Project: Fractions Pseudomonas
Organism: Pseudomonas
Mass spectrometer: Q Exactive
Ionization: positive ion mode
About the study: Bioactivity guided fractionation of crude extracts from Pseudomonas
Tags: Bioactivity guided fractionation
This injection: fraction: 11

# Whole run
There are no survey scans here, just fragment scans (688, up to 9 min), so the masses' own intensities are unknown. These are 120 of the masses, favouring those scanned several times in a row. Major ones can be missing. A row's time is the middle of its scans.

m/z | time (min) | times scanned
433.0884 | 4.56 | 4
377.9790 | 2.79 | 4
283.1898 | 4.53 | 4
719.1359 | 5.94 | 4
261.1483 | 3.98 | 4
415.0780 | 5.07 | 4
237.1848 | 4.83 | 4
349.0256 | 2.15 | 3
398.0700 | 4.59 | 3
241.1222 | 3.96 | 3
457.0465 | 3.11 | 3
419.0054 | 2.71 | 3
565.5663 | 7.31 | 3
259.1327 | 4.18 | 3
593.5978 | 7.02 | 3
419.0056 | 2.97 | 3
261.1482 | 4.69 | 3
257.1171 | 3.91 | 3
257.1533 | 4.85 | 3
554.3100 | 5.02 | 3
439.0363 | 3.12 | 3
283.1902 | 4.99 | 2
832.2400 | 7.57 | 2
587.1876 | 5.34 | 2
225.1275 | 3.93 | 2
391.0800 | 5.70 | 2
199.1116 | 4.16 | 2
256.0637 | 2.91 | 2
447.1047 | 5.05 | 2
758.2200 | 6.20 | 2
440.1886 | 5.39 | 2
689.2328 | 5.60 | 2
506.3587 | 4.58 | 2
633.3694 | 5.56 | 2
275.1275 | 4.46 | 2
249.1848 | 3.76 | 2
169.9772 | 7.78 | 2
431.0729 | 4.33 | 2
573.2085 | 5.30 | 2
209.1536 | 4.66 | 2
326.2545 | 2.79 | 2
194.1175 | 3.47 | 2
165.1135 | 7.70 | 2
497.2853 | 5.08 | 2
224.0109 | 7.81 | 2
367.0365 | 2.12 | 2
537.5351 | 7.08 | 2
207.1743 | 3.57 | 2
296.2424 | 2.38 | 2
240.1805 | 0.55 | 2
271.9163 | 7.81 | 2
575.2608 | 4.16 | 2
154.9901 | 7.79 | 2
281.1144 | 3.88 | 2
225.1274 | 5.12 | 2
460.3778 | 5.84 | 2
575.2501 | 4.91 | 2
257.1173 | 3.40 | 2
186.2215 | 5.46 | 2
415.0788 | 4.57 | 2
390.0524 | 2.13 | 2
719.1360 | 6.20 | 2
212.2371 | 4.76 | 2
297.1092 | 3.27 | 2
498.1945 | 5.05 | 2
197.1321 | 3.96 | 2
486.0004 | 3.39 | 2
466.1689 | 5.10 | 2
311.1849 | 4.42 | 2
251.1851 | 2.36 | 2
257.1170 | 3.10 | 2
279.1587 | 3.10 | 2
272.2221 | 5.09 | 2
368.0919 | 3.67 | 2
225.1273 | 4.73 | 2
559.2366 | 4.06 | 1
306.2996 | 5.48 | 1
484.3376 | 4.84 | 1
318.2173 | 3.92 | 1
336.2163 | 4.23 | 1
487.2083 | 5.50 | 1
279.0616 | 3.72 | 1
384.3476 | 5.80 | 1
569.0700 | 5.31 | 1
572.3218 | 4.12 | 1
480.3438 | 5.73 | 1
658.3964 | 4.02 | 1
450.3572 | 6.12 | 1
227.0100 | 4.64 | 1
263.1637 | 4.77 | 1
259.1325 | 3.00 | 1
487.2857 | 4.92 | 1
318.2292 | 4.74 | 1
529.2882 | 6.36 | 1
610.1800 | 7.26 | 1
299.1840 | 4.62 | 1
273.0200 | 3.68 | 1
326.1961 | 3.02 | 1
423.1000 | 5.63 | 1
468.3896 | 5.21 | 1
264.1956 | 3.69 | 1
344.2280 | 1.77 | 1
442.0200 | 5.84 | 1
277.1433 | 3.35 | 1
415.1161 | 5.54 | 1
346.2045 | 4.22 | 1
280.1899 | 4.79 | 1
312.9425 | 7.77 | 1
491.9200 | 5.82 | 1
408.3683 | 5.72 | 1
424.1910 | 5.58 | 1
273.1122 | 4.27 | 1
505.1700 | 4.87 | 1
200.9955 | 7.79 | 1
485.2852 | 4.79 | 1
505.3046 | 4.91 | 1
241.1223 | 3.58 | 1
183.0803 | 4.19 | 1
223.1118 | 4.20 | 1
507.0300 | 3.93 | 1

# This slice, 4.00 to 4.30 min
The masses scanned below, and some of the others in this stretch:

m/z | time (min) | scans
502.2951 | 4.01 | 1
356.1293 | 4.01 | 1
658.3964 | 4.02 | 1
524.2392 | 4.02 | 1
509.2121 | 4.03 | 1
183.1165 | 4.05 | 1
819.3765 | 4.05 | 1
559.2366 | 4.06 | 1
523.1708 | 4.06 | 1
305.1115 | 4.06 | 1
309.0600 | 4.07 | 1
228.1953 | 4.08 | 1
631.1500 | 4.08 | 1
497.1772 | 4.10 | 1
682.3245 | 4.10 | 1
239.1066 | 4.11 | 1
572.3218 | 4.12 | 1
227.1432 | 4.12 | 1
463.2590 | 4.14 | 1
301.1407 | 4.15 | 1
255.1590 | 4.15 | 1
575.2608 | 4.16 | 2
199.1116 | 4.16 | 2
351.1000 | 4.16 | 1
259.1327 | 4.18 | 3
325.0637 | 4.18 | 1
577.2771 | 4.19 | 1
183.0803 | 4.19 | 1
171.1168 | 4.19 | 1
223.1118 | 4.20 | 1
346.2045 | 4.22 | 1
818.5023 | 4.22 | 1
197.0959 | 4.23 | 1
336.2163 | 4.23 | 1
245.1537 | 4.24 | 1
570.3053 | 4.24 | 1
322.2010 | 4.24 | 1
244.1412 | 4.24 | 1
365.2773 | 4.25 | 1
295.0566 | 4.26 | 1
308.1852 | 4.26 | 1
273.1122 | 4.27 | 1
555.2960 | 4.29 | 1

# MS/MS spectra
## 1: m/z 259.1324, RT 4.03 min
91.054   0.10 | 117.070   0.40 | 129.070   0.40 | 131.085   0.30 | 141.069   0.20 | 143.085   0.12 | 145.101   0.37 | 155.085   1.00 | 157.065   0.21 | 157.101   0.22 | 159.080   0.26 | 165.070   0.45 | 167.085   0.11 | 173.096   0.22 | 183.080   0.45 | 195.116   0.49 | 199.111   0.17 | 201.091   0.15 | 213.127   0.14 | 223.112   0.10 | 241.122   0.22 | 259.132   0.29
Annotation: The ion is C16H19O3+. Confidence 1.00.
Peak assignments:
  91.054 C7H7+
  117.070 C9H9+
  129.070 C10H9+
  131.085 C10H11+
  141.069 C11H9+
  143.085 C11H11+
  145.101 C11H13+
  155.085 C12H11+
  157.065 C11H9O+
  157.101 C12H13+
  159.080 C11H11O+
  165.070 C13H9+
  167.085 C13H11+ (loss of C3H8O3)
  173.096 C12H13O+ (loss of C4H6O2)
  183.080 C13H11O+ (loss of C3H8O2)
  195.116 C15H15+ (loss of CH2O2 + H2O)
  199.111 C14H15O+ (loss of C2H4O2)
  201.091 C13H13O2+ (loss of C3H6O)
  213.127 C15H17O+ (loss of CH2O2)
  223.112 C16H15O+ (loss of 2 H2O)
  241.122 C16H17O2+ (loss of H2O)
  259.132 precursor

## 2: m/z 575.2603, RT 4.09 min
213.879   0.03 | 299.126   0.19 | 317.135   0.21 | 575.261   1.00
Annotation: Ion formula probably C32H40NaO8+. Confidence 0.89.
Peak assignments:
  317.135 C16H22NaO5+
  575.261 precursor

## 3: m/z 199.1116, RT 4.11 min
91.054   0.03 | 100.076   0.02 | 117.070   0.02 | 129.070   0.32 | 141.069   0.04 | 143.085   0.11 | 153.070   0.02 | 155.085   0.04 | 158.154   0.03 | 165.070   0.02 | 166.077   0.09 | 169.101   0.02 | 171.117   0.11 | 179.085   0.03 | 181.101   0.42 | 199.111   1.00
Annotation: The ion is C14H15O+. Confidence 1.00.
Peak assignments:
  91.054 C7H7+
  117.070 C9H9+ (loss of C5H6O)
  129.070 C10H9+ (loss of C4H6O)
  141.069 C11H9+ (loss of C3H6O)
  143.085 C11H11+ (loss of C3H4O)
  153.070 C12H9+ (loss of C2H6O)
  155.085 C12H11+ (loss of C2H4O)
  165.070 C13H9+
  166.077 C13H10+•
  171.117 C13H15+ (loss of CO)
  181.101 C14H13+ (loss of H2O)
  199.111 precursor

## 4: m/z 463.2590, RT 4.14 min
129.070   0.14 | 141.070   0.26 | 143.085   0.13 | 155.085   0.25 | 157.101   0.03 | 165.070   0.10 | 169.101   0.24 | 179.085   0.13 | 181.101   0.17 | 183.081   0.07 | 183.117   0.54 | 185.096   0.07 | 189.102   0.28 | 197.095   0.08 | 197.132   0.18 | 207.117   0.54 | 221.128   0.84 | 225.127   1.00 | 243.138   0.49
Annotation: Ion formula probably C28H35N2O4+. Confidence 0.51.
Peak assignments:
  129.070 C10H9+
  141.070 C11H9+
  143.085 C11H11+
  155.085 C12H11+
  165.070 C13H9+
  169.101 C13H13+
  179.085 C14H11+
  181.101 C14H13+
  183.081 C13H11O+
  183.117 C14H15+
  185.096 C13H13O+
  189.102 C11H13N2O+
  197.095 C14H13O+
  197.132 C15H17+
  207.117 C16H15+
  221.128 C12H17N2O2+
  225.127 C16H17O+
  243.138 C16H19O2+

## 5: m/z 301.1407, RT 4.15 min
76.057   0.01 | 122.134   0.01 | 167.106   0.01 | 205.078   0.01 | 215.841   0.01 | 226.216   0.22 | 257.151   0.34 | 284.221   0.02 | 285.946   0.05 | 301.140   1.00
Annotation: Ion formula probably C16H22NaO4+. Confidence 0.73.
Peak assignments:
  257.151 C15H22NaO2+ (loss of CO2)
  301.140 precursor

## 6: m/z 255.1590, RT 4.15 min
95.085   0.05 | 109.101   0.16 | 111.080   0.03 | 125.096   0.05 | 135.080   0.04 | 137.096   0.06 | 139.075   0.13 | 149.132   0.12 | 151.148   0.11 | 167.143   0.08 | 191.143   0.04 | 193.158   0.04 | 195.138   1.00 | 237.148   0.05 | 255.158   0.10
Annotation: The ion is C14H23O4+. Confidence 0.99.
Peak assignments:
  95.085 C7H11+
  109.101 C8H13+
  125.096 C8H13O+
  137.096 C9H13O+
  139.075 C8H11O2+
  149.132 C11H17+
  151.148 C11H19+
  167.143 C11H19O+ (loss of C3H4O3)
  195.138 C12H19O2+ (loss of C2H4O2)
  237.148 C14H21O3+ (loss of H2O)
  255.158 precursor

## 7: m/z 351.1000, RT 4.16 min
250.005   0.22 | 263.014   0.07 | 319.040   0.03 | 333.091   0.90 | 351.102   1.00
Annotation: Ranked ion formulas (unconfirmed): C19H16ClN4O+, score 0.65. The first would be C19H15ClN4O as [M+H]+. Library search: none.

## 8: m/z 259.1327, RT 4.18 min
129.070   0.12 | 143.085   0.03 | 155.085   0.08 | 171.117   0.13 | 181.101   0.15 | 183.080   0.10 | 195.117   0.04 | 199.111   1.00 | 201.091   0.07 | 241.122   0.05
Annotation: Likely formula C16H18O3 ([M+H]+, ion C16H19O3+). Confidence 0.75.
Peak assignments:
  129.070 C10H9+
  155.085 C12H11+
  171.117 C13H15+ (loss of C3H4O3)
  181.101 C14H13+ (loss of C2H6O3)
  183.080 C13H11O+ (loss of C3H8O2)
  195.117 C15H15+ (loss of CH2O2 + H2O)
  199.111 C14H15O+ (loss of C2H4O2)
  201.091 C13H13O2+ (loss of C3H6O)
  241.122 C16H17O2+ (loss of H2O)

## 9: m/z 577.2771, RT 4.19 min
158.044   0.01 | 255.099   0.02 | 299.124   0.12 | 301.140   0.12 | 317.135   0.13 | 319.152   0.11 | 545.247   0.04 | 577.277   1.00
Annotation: Likely formula C32H42O8 ([M+Na]+, ion C32H42NaO8+). This ion alone may not settle the call. Confidence 0.73.
Peak assignments:
  255.099 C14H16NaO3+
  299.124 C16H20NaO4+
  301.140 C16H22NaO4+
  317.135 C16H22NaO5+
  319.152 C16H24NaO5+
  577.277 precursor

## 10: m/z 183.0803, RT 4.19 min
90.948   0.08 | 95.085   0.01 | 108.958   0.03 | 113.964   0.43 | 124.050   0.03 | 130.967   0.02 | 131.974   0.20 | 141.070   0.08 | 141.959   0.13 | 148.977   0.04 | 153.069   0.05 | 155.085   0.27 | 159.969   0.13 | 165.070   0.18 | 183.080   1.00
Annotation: The ion is C13H11O+.

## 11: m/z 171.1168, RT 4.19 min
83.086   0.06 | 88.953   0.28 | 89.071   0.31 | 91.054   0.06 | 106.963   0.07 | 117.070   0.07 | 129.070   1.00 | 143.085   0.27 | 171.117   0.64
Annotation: The ion is C13H15+. This scan alone may not settle the call. Confidence 0.92.
Peak assignments:
  83.086 C6H11+ (loss of C7H4)
  91.054 C7H7+ (loss of C6H8)
  117.070 C9H9+ (loss of C4H6)
  129.070 C10H9+ (loss of C3H6)
  143.085 C11H11+ (loss of C2H4)
  171.117 precursor

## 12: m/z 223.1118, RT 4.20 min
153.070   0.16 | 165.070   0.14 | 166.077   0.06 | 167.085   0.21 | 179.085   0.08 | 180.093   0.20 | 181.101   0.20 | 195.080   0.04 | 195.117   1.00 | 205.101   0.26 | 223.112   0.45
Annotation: Elutes with scan 8, and the two masses fit one molecule, C16H18O3, as [M+H]+ there and [M+H-2H2O]+ here. That would make the ion C16H15O+.
Peak assignments:
  153.070 C12H9+ (loss of C4H6O)
  165.070 C13H9+ (loss of C3H6O)
  167.085 C13H11+ (loss of C3H4O)
  179.085 C14H11+ (loss of C2H4O)
  180.093 C14H12+•
  181.101 C14H13+ (loss of C2H2O)
  195.117 C15H15+ (loss of CO)
  205.101 C16H13+ (loss of H2O)
  223.112 precursor

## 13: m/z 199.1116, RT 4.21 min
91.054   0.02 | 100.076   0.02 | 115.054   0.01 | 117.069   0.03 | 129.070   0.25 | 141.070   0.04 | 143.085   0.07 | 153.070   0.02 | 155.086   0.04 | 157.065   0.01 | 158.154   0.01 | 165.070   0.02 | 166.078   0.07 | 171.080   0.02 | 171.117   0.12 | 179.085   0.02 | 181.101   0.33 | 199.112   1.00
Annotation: The ion is C14H15O+. Confidence 1.00.
Peak assignments:
  91.054 C7H7+
  115.054 C9H7+ (loss of C5H8O)
  117.069 C9H9+ (loss of C5H6O)
  129.070 C10H9+ (loss of C4H6O)
  141.070 C11H9+ (loss of C3H6O)
  143.085 C11H11+ (loss of C3H4O)
  153.070 C12H9+ (loss of C2H6O)
  155.086 C12H11+ (loss of C2H4O)
  157.065 C11H9O+ (loss of C3H6)
  165.070 C13H9+
  166.078 C13H10+•
  171.080 C12H11O+ (loss of C2H4)
  171.117 C13H15+ (loss of CO)
  181.101 C14H13+ (loss of H2O)
  199.112 precursor

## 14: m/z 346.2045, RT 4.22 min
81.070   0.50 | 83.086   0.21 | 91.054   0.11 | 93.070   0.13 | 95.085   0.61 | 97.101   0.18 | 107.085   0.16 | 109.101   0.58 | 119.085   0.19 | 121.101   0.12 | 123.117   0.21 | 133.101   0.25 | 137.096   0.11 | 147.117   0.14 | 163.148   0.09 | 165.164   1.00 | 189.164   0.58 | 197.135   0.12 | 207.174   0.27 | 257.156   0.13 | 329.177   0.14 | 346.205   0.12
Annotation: The ion is C17H32NO4S+. Confidence 0.97.
Peak assignments:
  81.070 C6H9+
  83.086 C6H11+
  91.054 C7H7+
  93.070 C7H9+
  95.085 C7H11+
  97.101 C7H13+
  107.085 C8H11+
  109.101 C8H13+
  119.085 C9H11+
  121.101 C9H13+
  123.117 C9H15+
  133.101 C10H13+
  137.096 C9H13O+
  147.117 C11H15+
  163.148 C12H19+
  165.164 C12H21+
  189.164 C14H21+
  197.135 C12H21S+
  207.174 C14H23O+
  257.156 C14H25O2S+ (loss of C3H7NO2)
  329.177 C17H29O4S+ (loss of NH3)
  346.205 precursor

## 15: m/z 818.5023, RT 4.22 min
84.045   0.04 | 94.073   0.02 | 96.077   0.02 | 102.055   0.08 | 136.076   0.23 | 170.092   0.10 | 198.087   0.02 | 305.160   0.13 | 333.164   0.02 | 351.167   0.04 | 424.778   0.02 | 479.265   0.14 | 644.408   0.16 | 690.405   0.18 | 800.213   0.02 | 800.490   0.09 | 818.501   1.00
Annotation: Losses from the precursor: H2O to 800.490. Small ions: 136.076 C8H10NO+, 102.055 C4H8NO2+, 84.045 C4H6NO+. Commonly read as 136.076 (tyrosine immonium), 84.045 (glutamate or glutamine fragment), though other structures fit. Formula: undetermined. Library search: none.

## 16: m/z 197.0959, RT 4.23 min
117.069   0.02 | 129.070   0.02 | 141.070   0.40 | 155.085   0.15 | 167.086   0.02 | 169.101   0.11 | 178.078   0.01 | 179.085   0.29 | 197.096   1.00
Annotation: The ion is C14H13O+. Confidence 1.00.
Peak assignments:
  117.069 C9H9+ (loss of C5H4O)
  129.070 C10H9+ (loss of C4H4O)
  141.070 C11H9+ (loss of C3H4O)
  155.085 C12H11+ (loss of C2H2O)
  169.101 C13H13+ (loss of CO)
  179.085 C14H11+ (loss of H2O)
  197.096 precursor

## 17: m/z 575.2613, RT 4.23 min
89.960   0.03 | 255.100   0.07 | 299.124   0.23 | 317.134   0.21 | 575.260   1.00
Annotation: The ion is C32H40NaO8+. Confidence 0.93.
Peak assignments:
  255.100 C14H16NaO3+
  299.124 C16H20NaO4+
  317.134 C16H22NaO5+
  575.260 precursor

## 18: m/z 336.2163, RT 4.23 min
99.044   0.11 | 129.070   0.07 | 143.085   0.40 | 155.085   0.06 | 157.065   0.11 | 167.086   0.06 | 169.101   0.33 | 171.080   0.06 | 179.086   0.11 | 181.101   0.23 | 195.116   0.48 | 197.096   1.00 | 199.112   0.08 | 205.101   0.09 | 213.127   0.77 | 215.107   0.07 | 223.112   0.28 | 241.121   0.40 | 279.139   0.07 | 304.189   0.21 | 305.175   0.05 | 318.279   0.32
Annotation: Losses from the precursor: CH4O to 304.189. Small ions: 143.085 C11H11+, 129.070 C10H9+, 99.044 C5H7O2+. Ranked ion formulas (unconfirmed): C19H30NO4+, score 0.22. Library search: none.

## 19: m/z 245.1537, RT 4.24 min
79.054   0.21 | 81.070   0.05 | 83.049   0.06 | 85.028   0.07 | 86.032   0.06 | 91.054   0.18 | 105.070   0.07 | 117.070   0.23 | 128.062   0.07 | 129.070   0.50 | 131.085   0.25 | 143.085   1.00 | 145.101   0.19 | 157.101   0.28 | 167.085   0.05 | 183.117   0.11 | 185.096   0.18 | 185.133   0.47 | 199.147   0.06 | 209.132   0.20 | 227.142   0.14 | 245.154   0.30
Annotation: The ion is C16H21O2+. Confidence 1.00.
Peak assignments:
  79.054 C6H7+
  81.070 C6H9+
  83.049 C5H7O+
  85.028 C4H5O2+
  91.054 C7H7+
  105.070 C8H9+
  117.070 C9H9+
  129.070 C10H9+
  131.085 C10H11+
  143.085 C11H11+
  145.101 C11H13+
  157.101 C12H13+ (loss of C4H8O2)
  167.085 C13H11+
  183.117 C14H15+ (loss of C2H6O2)
  185.096 C13H13O+ (loss of C3H8O)
  185.133 C14H17+ (loss of C2H4O2)
  199.147 C15H19+ (loss of CH2O2)
  209.132 C16H17+ (loss of 2 H2O)
  227.142 C16H19O+ (loss of H2O)
  245.154 precursor

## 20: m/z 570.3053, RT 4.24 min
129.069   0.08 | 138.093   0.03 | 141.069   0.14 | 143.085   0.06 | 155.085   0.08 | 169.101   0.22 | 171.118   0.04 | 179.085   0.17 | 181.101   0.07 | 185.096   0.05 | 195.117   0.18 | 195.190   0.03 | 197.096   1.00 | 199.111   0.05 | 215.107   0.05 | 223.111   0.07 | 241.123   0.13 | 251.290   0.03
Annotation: The ion is C32H44NO8+. This ion alone may not settle the call. Confidence 0.91.
Peak assignments:
  129.069 C10H9+
  141.069 C11H9+
  143.085 C11H11+
  155.085 C12H11+
  169.101 C13H13+
  171.118 C13H15+
  179.085 C14H11+
  181.101 C14H13+
  185.096 C13H13O+
  195.117 C15H15+
  197.096 C14H13O+
  199.111 C14H15O+
  215.107 C14H15O2+
  223.111 C16H15O+
  241.123 C16H17O2+

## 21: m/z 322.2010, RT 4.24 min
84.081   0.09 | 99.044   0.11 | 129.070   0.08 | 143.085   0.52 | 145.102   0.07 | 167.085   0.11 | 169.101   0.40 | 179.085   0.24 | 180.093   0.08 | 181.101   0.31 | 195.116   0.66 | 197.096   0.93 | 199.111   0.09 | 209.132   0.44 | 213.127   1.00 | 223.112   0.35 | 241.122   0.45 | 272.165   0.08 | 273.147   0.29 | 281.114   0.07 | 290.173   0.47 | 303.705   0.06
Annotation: The ion is C18H28NO4+. Confidence 1.00.
Peak assignments:
  99.044 C5H7O2+
  129.070 C10H9+
  143.085 C11H11+
  145.102 C11H13+
  167.085 C13H11+
  169.101 C13H13+
  195.116 C15H15+
  209.132 C16H17+
  213.127 C15H17O+
  223.112 C16H15O+
  241.122 C16H17O2+
  272.165 C17H22NO2+
  273.147 C17H21O3+
  290.173 C17H24NO3+ (loss of CH4O)

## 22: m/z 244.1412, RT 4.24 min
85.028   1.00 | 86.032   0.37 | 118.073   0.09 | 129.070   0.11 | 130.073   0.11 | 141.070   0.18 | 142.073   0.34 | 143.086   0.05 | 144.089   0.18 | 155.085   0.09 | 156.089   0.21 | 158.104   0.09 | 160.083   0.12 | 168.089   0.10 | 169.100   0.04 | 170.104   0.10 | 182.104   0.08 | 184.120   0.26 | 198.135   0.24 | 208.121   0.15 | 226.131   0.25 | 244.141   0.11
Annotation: The ion is C16H19O2+. The selected precursor is its M+1 isotope peak.

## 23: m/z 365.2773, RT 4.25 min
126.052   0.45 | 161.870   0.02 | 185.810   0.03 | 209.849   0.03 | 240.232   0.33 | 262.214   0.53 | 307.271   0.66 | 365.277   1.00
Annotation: Likely Lauramidopropyl betaine, CCCCCCCCCCCC(=O)NCCC[N+](C)(C)CC(=O)[O-] or a close isomer (C19H38N2O3, [M+Na]+). Confidence 0.78. Likely class: Carboxylic acids and derivatives.
Peak assignments:
  126.052 C4H9NNaO2+
  240.232 C15H30NO+
  262.214 C15H29NNaO+
  307.271 C17H36N2NaO+ (loss of C2H2O2)
  365.277 precursor

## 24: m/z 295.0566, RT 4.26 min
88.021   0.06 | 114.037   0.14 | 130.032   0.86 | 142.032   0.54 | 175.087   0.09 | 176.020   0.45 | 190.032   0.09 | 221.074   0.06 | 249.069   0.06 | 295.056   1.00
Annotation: Likely formula C13H14N2O2S2 ([M+H]+, ion C13H15N2O2S2+). Confidence 0.89.
Possible structures for C13H14N2O2S2 [M+H]+ (probability):
  CN1C(=O)CSC1C1CSC(c2ccccc2O)=N1 (in silico) (19%)
  not listed (81%)
Peak assignments:
  88.021 C3H6NS+
  114.037 C5H8NS+
  130.032 C5H8NOS+
  142.032 C6H8NOS+
  175.087 C10H11N2O+
  176.020 C6H10NOS2+
  190.032 C10H8NOS+
  221.074 C11H13N2OS+ (loss of C2H2OS)
  249.069 C12H13N2O2S+ (loss of CH2S)
  295.056 precursor

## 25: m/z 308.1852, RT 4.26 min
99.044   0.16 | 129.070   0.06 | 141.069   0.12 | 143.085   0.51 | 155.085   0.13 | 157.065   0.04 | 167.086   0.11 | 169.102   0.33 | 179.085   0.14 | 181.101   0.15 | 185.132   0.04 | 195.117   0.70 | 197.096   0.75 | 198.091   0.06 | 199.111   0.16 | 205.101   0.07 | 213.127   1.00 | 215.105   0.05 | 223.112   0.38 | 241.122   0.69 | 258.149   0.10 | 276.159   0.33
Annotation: The ion is C17H26NO4+. Confidence 0.92.
Peak assignments:
  99.044 C5H7O2+
  129.070 C10H9+
  141.069 C11H9+
  143.085 C11H11+
  155.085 C12H11+
  157.065 C11H9O+
  167.086 C13H11+
  169.102 C13H13+
  179.085 C14H11+
  181.101 C14H13+
  185.132 C14H17+
  195.117 C15H15+
  197.096 C14H13O+
  199.111 C14H15O+
  205.101 C16H13+
  213.127 C15H17O+
  215.105 C14H15O2+
  223.112 C16H15O+
  241.122 C16H17O2+
  258.149 C16H20NO2+
  276.159 C16H22NO3+ (loss of CH4O)

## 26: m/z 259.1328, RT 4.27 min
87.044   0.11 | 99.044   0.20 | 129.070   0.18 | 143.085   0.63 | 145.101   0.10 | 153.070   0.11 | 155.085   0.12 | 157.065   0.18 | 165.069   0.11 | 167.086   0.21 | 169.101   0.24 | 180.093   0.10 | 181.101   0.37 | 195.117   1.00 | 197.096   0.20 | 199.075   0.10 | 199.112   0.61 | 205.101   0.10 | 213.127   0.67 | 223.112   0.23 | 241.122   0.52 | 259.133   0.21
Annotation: The ion is C16H19O3+. Confidence 1.00.
Peak assignments:
  87.044 C4H7O2+
  99.044 C5H7O2+
  129.070 C10H9+
  143.085 C11H11+
  145.101 C11H13+
  153.070 C12H9+
  155.085 C12H11+
  157.065 C11H9O+
  165.069 C13H9+
  167.086 C13H11+ (loss of C3H8O3)
  169.101 C13H13+ (loss of C3H6O3)
  181.101 C14H13+ (loss of C2H6O3)
  195.117 C15H15+ (loss of CH2O2 + H2O)
  197.096 C14H13O+ (loss of C2H6O2)
  199.075 C13H11O2+ (loss of C3H8O)
  199.112 C14H15O+ (loss of C2H4O2)
  205.101 C16H13+ (loss of 3 H2O)
  213.127 C15H17O+ (loss of CH2O2)
  223.112 C16H15O+ (loss of 2 H2O)
  241.122 C16H17O2+ (loss of H2O)
  259.133 precursor

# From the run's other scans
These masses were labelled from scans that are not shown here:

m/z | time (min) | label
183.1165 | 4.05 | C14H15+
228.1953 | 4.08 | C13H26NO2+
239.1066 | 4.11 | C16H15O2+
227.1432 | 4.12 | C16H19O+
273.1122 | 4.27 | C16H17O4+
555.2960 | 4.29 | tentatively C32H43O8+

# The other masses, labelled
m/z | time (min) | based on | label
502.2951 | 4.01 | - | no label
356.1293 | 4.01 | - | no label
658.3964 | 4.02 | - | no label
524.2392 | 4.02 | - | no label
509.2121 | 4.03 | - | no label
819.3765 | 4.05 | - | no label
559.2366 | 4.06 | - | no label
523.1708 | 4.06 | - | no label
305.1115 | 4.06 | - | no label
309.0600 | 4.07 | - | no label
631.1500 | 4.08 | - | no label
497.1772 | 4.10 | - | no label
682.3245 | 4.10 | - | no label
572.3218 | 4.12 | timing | probably [M+NH4]+ of the molecule that gives 577.2771 (C32H42O8)
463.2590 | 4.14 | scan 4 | tentatively C28H35N2O4+
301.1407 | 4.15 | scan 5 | tentatively C16H22NaO4+
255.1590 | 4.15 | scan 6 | C14H23O4+
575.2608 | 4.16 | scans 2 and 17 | tentatively C32H40NaO8+
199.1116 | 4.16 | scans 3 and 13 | C14H15O+
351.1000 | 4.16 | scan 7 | no label
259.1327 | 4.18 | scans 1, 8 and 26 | probably C16H18O3 [M+H]+
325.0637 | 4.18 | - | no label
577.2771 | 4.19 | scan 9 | probably C32H42O8 [M+Na]+
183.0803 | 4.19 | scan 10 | probably C13H11O+
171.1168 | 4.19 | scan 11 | probably C13H15+
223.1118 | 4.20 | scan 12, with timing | probably [M+H-2H2O]+ of the molecule that gives 259.1327 (C16H18O3)
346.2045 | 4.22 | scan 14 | C17H32NO4S+
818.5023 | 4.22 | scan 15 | no label
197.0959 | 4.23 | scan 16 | C14H13O+
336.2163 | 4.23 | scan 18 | no label
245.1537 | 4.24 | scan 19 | C16H21O2+
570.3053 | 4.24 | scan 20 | probably C32H44NO8+
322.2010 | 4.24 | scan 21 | C18H28NO4+
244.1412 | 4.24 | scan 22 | perhaps an isotope peak of C16H19O2+
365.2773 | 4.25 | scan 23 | likely Lauramidopropyl betaine or an isomer, C19H38N2O3 [M+Na]+, usually a lab contaminant
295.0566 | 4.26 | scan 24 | probably C13H14N2O2S2 [M+H]+
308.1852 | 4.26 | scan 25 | C17H26NO4+

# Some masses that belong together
- At 4.18 min, 2 masses probably come from one molecule, C16H18O3: 259.1327 [M+H]+ and 223.1118 [M+H-2H2O]+.
- At 4.19 min, 2 masses probably come from one molecule, C32H42O8: 577.2771 [M+Na]+ and 572.3218 [M+NH4]+.